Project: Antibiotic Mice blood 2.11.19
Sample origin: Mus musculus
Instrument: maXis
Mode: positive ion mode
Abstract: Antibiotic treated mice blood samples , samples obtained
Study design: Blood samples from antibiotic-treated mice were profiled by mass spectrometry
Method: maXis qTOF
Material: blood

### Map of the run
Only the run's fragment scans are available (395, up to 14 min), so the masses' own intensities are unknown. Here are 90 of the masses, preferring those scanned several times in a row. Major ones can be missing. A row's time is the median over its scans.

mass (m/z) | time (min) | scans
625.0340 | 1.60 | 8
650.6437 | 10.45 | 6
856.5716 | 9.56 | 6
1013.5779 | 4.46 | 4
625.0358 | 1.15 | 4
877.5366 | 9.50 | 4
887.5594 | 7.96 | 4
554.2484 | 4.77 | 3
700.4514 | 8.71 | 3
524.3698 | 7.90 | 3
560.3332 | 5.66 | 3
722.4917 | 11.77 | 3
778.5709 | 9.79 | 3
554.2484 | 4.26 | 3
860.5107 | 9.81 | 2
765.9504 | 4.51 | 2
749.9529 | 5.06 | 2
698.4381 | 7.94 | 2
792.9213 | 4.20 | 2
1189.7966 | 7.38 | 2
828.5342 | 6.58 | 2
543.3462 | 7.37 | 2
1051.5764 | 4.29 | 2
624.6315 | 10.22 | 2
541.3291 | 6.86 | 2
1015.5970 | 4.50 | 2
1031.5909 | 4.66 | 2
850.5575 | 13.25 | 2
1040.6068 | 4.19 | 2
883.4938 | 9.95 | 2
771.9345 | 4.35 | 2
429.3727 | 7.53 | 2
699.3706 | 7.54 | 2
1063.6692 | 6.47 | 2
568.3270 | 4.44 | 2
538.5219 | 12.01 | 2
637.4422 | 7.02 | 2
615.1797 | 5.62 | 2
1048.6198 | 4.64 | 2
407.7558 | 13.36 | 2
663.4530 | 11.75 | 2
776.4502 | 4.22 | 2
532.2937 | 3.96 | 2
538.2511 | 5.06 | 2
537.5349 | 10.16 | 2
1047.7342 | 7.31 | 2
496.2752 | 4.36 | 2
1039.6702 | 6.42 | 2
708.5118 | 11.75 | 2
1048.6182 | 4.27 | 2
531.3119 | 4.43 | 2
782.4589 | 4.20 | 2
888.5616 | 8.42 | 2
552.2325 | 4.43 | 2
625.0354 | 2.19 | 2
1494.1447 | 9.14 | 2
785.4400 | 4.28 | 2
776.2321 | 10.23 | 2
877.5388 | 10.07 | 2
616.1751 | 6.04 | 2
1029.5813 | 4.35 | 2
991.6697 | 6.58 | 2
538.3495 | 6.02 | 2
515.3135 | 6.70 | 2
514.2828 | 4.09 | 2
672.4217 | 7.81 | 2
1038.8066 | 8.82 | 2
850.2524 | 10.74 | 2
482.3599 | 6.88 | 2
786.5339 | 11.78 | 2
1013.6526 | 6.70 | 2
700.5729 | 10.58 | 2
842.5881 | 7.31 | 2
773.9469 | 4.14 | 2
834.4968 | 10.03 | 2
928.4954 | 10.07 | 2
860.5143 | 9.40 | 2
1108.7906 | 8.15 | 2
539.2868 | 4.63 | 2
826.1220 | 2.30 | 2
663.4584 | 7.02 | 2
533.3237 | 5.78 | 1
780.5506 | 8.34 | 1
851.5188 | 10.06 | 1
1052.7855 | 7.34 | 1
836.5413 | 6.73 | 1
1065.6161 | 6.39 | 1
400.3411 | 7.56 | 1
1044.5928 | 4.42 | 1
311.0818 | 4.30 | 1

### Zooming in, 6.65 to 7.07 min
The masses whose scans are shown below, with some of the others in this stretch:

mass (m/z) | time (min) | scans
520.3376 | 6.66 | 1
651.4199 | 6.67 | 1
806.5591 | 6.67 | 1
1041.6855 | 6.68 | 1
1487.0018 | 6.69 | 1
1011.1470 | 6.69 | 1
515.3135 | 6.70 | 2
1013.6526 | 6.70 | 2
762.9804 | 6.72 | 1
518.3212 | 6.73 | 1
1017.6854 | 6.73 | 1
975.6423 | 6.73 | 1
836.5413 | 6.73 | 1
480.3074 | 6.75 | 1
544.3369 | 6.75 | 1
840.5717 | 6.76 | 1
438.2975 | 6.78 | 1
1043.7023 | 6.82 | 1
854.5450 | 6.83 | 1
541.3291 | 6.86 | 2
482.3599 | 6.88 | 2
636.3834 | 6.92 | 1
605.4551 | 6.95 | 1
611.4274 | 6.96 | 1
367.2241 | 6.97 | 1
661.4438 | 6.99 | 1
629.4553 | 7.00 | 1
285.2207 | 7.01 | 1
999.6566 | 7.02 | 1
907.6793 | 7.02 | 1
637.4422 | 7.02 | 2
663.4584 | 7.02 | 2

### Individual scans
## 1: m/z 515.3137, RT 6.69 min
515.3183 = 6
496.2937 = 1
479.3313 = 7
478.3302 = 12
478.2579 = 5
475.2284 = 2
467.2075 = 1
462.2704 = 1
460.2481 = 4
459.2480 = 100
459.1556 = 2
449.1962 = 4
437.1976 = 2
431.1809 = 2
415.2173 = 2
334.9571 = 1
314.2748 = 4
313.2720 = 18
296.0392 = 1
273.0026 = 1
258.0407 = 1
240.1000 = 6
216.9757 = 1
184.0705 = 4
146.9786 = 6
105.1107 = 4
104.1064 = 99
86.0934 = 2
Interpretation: Losses from the precursor: C4H8 to 459.2480. Small ions: 104.1064 C5H14NO+. Candidate ion formulas, none certain: C26H47N2O6S+ 0.12. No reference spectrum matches.

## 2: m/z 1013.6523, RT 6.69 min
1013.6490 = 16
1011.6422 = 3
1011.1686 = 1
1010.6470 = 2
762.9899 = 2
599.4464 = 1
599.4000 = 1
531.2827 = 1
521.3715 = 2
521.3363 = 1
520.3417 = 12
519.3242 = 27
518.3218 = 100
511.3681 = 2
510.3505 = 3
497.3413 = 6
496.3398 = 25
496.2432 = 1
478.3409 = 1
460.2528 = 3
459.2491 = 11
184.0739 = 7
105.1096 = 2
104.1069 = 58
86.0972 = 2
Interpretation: Ion formula C48H100N2NaO14P2+; adduct and structure open. Class: Glycerophospholipids.
Annotated peaks:
- 104.1069 C5H14NO+

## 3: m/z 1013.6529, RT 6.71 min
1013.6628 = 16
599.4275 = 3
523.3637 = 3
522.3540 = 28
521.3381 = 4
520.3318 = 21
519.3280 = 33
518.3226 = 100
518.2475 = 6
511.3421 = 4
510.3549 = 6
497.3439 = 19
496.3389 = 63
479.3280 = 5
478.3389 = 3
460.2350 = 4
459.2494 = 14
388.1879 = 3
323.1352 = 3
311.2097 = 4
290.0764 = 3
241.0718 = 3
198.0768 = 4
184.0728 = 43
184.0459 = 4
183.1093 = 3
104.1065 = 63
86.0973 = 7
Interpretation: Ion formula C48H100N2NaO14P2+; adduct and structure open. Class: Glycerophospholipids.
Annotated peaks:
- 104.1065 C5H14NO+
- 1013.6628 precursor

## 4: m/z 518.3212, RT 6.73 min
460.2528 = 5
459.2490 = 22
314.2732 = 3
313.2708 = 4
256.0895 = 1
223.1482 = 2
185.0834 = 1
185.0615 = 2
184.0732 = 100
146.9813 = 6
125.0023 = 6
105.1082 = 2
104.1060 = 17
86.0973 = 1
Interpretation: Ion formula C24H50NNaO7P+; adduct and structure open. Class: Glycerophospholipids.
Annotated peaks:
- 104.1060 C5H14NO+
- 146.9813 C2H5NaO4P+
- 459.2490 C21H41NaO7P+ (C3H9N lost)

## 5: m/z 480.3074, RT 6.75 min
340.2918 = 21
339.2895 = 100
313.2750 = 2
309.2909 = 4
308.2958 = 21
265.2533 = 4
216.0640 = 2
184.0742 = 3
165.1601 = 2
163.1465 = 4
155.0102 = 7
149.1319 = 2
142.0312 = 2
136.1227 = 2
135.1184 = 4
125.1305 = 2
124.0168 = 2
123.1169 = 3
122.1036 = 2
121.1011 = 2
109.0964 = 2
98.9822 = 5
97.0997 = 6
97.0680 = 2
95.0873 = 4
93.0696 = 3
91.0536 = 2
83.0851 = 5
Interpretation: Lipid: LPE 18:1 (C23H46NO7P, [M+H]+).
Annotated peaks:
- 83.0851 C6H11+
- 97.0997 C7H13+
- 155.0102 C3H8O5P+
- 308.2958 C20H38NO+
- 339.2895 C21H39O3+

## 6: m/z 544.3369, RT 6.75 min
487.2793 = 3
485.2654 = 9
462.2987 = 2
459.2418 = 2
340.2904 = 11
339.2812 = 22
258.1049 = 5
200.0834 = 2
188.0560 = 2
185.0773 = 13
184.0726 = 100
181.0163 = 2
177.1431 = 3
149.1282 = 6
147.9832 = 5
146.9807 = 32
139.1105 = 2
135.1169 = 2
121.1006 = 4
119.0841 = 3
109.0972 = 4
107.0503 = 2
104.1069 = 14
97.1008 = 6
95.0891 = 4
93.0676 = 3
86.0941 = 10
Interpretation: Ion formula C26H52NNaO7P+; adduct and structure open. Class: Glycerophospholipids.
Annotated peaks:
- 97.1008 C7H13+
- 104.1069 C5H14NO+
- 146.9807 C2H5NaO4P+
- 485.2654 C23H43NaO7P+ (C3H9N lost)

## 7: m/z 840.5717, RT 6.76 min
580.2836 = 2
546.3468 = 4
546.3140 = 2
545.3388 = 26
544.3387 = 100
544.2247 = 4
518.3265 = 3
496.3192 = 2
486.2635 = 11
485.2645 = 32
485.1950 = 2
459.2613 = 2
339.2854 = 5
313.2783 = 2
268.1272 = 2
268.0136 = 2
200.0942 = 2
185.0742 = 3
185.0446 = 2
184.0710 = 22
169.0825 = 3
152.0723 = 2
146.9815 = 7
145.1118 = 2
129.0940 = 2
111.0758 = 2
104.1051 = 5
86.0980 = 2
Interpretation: Tentative composition C46H83NO10P+. A better scan would help confirm this.
Annotated peaks:
- 485.2645 C25H42O7P+
- 544.3387 C28H51NO7P+

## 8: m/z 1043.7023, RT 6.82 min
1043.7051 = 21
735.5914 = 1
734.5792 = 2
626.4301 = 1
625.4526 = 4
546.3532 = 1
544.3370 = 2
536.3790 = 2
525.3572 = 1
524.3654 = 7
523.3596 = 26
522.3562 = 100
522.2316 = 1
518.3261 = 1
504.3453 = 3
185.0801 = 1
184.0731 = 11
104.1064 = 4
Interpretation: Ion formula C52H105N2O14P2+; adduct and structure open. Much of the strong signal is not assigned to this ion.

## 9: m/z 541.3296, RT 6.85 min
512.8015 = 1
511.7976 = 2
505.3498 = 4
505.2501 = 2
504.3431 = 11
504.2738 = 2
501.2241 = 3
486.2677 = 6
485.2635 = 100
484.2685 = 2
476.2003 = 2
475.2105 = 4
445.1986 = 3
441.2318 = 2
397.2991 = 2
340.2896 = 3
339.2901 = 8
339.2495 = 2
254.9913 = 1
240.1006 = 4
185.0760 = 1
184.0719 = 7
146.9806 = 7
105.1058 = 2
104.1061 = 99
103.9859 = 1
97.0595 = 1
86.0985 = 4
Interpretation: Losses from the precursor: C4H8 to 485.2635. Small ions: 104.1061 C5H14NO+. No formula scored well. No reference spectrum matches.

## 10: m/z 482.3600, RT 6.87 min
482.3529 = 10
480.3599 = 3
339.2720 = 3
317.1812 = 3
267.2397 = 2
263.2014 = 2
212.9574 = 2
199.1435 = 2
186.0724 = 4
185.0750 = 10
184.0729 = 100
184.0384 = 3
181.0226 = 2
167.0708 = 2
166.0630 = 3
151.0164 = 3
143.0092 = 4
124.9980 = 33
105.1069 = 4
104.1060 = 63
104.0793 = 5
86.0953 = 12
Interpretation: Probably LPC O-16:0, C24H52NO6P, as [M+H]+.
Annotated peaks:
- 86.0953 C5H12N+
- 104.1060 C5H14NO+

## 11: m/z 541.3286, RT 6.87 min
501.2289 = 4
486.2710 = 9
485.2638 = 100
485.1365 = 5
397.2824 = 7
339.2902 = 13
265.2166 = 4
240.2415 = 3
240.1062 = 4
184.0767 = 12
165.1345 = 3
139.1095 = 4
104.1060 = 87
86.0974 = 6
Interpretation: Losses from the precursor: C4H8 to 485.2638. Small ions: 104.1060 C5H14NO+. No formula scored well. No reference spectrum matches.

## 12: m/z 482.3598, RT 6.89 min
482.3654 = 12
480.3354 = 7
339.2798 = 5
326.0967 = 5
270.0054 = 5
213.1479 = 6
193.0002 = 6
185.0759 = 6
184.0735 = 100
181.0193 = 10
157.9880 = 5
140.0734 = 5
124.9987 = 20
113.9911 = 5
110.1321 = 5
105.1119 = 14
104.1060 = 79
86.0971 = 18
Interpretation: Probably LPC O-16:0, C24H52NO6P, as [M+H]+.
Annotated peaks:
- 86.0971 C5H12N+
- 104.1060 C5H14NO+
- 124.9987 C2H6O4P+
- 213.1479 C12H21O3+

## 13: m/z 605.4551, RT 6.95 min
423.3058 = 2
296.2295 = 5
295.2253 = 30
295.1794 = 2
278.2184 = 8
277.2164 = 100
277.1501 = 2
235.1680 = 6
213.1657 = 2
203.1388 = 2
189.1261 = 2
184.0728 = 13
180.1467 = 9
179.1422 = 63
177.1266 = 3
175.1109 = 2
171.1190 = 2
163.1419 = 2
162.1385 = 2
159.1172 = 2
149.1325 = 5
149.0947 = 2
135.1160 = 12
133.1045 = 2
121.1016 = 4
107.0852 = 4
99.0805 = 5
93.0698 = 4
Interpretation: Ion formula C40H61O4+; adduct and structure open.
Annotated peaks:
- 99.0805 C6H11O+
- 121.1016 C9H13+
- 135.1160 C10H15+
- 149.1325 C11H17+
- 179.1422 C12H19O+
- 235.1680 C15H23O2+
- 277.2164 C18H29O2+
- 295.2253 C18H31O3+

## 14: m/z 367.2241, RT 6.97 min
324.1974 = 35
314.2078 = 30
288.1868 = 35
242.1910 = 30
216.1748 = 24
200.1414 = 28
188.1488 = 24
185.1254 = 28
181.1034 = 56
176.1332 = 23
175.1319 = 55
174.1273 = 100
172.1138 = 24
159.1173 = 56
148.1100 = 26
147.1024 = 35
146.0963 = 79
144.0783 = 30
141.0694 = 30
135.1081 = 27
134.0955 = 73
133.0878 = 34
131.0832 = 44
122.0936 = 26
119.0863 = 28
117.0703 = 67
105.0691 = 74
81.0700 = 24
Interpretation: Small ions: 174.1273 C12H16N+, 159.1173 C12H15+, 146.0963 C10H12N+, 141.0694 C11H9+, 134.0955 C9H12N+, 117.0703 C9H9+, 105.0691 C8H9+, 81.0700 C6H9+. No formula scored well. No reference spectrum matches.

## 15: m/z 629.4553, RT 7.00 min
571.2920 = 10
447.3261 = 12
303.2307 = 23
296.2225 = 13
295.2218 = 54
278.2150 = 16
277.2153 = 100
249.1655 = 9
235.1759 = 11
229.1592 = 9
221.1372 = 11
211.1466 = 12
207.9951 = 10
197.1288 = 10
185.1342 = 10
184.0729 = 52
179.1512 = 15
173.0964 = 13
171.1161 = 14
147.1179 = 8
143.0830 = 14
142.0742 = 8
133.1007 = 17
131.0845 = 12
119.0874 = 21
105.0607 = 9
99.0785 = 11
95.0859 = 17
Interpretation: Small ions: 171.1161 C13H15+, 133.1007 C10H13+, 131.0845 C10H11+, 95.0859 C7H11+. No formula scored well. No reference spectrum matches.

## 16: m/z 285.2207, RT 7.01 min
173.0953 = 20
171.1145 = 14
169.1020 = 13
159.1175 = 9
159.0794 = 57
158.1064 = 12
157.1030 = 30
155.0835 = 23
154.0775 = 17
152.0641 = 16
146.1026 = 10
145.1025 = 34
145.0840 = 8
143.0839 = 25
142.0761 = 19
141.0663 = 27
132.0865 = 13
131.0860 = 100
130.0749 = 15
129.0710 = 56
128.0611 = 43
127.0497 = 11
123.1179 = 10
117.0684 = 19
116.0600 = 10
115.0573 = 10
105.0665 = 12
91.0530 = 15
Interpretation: Ion formula C20H29O+; adduct and structure open.

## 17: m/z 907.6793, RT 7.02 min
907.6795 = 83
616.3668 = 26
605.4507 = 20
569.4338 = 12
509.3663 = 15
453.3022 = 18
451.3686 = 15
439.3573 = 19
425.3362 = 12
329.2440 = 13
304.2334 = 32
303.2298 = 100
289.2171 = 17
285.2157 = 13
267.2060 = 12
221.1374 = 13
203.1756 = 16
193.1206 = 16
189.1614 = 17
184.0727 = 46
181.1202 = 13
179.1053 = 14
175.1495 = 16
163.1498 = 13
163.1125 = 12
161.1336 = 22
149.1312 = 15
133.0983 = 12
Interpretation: No formula scored well. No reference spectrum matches.

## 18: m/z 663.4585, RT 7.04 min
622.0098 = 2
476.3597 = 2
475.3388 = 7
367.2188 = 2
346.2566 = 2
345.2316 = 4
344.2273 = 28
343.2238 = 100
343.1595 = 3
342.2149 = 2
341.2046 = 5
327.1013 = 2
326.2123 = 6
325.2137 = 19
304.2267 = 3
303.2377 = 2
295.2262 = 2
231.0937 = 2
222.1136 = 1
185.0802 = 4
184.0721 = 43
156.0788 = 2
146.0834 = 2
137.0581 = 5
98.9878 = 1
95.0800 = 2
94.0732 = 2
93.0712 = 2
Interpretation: No formula scored well. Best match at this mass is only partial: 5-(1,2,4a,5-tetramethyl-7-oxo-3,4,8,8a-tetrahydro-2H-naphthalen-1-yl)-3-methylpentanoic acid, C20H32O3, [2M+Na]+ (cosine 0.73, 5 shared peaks).

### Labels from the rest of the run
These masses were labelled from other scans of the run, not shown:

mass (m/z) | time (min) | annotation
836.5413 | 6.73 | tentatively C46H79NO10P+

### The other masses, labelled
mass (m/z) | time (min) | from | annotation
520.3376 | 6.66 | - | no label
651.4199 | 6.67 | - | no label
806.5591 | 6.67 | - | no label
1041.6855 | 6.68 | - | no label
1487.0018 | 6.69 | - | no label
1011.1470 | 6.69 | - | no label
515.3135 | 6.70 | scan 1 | no label
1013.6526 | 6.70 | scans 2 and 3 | C48H100N2NaO14P2+
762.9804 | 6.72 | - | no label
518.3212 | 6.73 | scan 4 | C24H50NNaO7P+
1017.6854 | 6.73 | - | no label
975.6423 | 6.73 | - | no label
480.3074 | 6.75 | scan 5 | LPE 18:1, C23H46NO7P [M+H]+
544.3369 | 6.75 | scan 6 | C26H52NNaO7P+
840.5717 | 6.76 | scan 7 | tentatively C46H83NO10P+
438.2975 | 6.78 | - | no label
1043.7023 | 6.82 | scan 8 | probably C52H105N2O14P2+ (the spectrum may be mixed)
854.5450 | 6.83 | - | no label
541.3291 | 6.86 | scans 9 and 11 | no label
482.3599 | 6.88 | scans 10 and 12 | likely LPC O-16:0, C24H52NO6P [M+H]+
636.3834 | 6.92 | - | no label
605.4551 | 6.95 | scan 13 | C40H61O4+
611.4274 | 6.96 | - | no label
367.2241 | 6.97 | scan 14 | no label
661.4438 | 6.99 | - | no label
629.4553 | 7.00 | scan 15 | no label
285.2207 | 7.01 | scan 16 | probably C20H29O+
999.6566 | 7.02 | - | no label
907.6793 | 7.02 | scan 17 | no label
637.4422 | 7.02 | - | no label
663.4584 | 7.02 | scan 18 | no label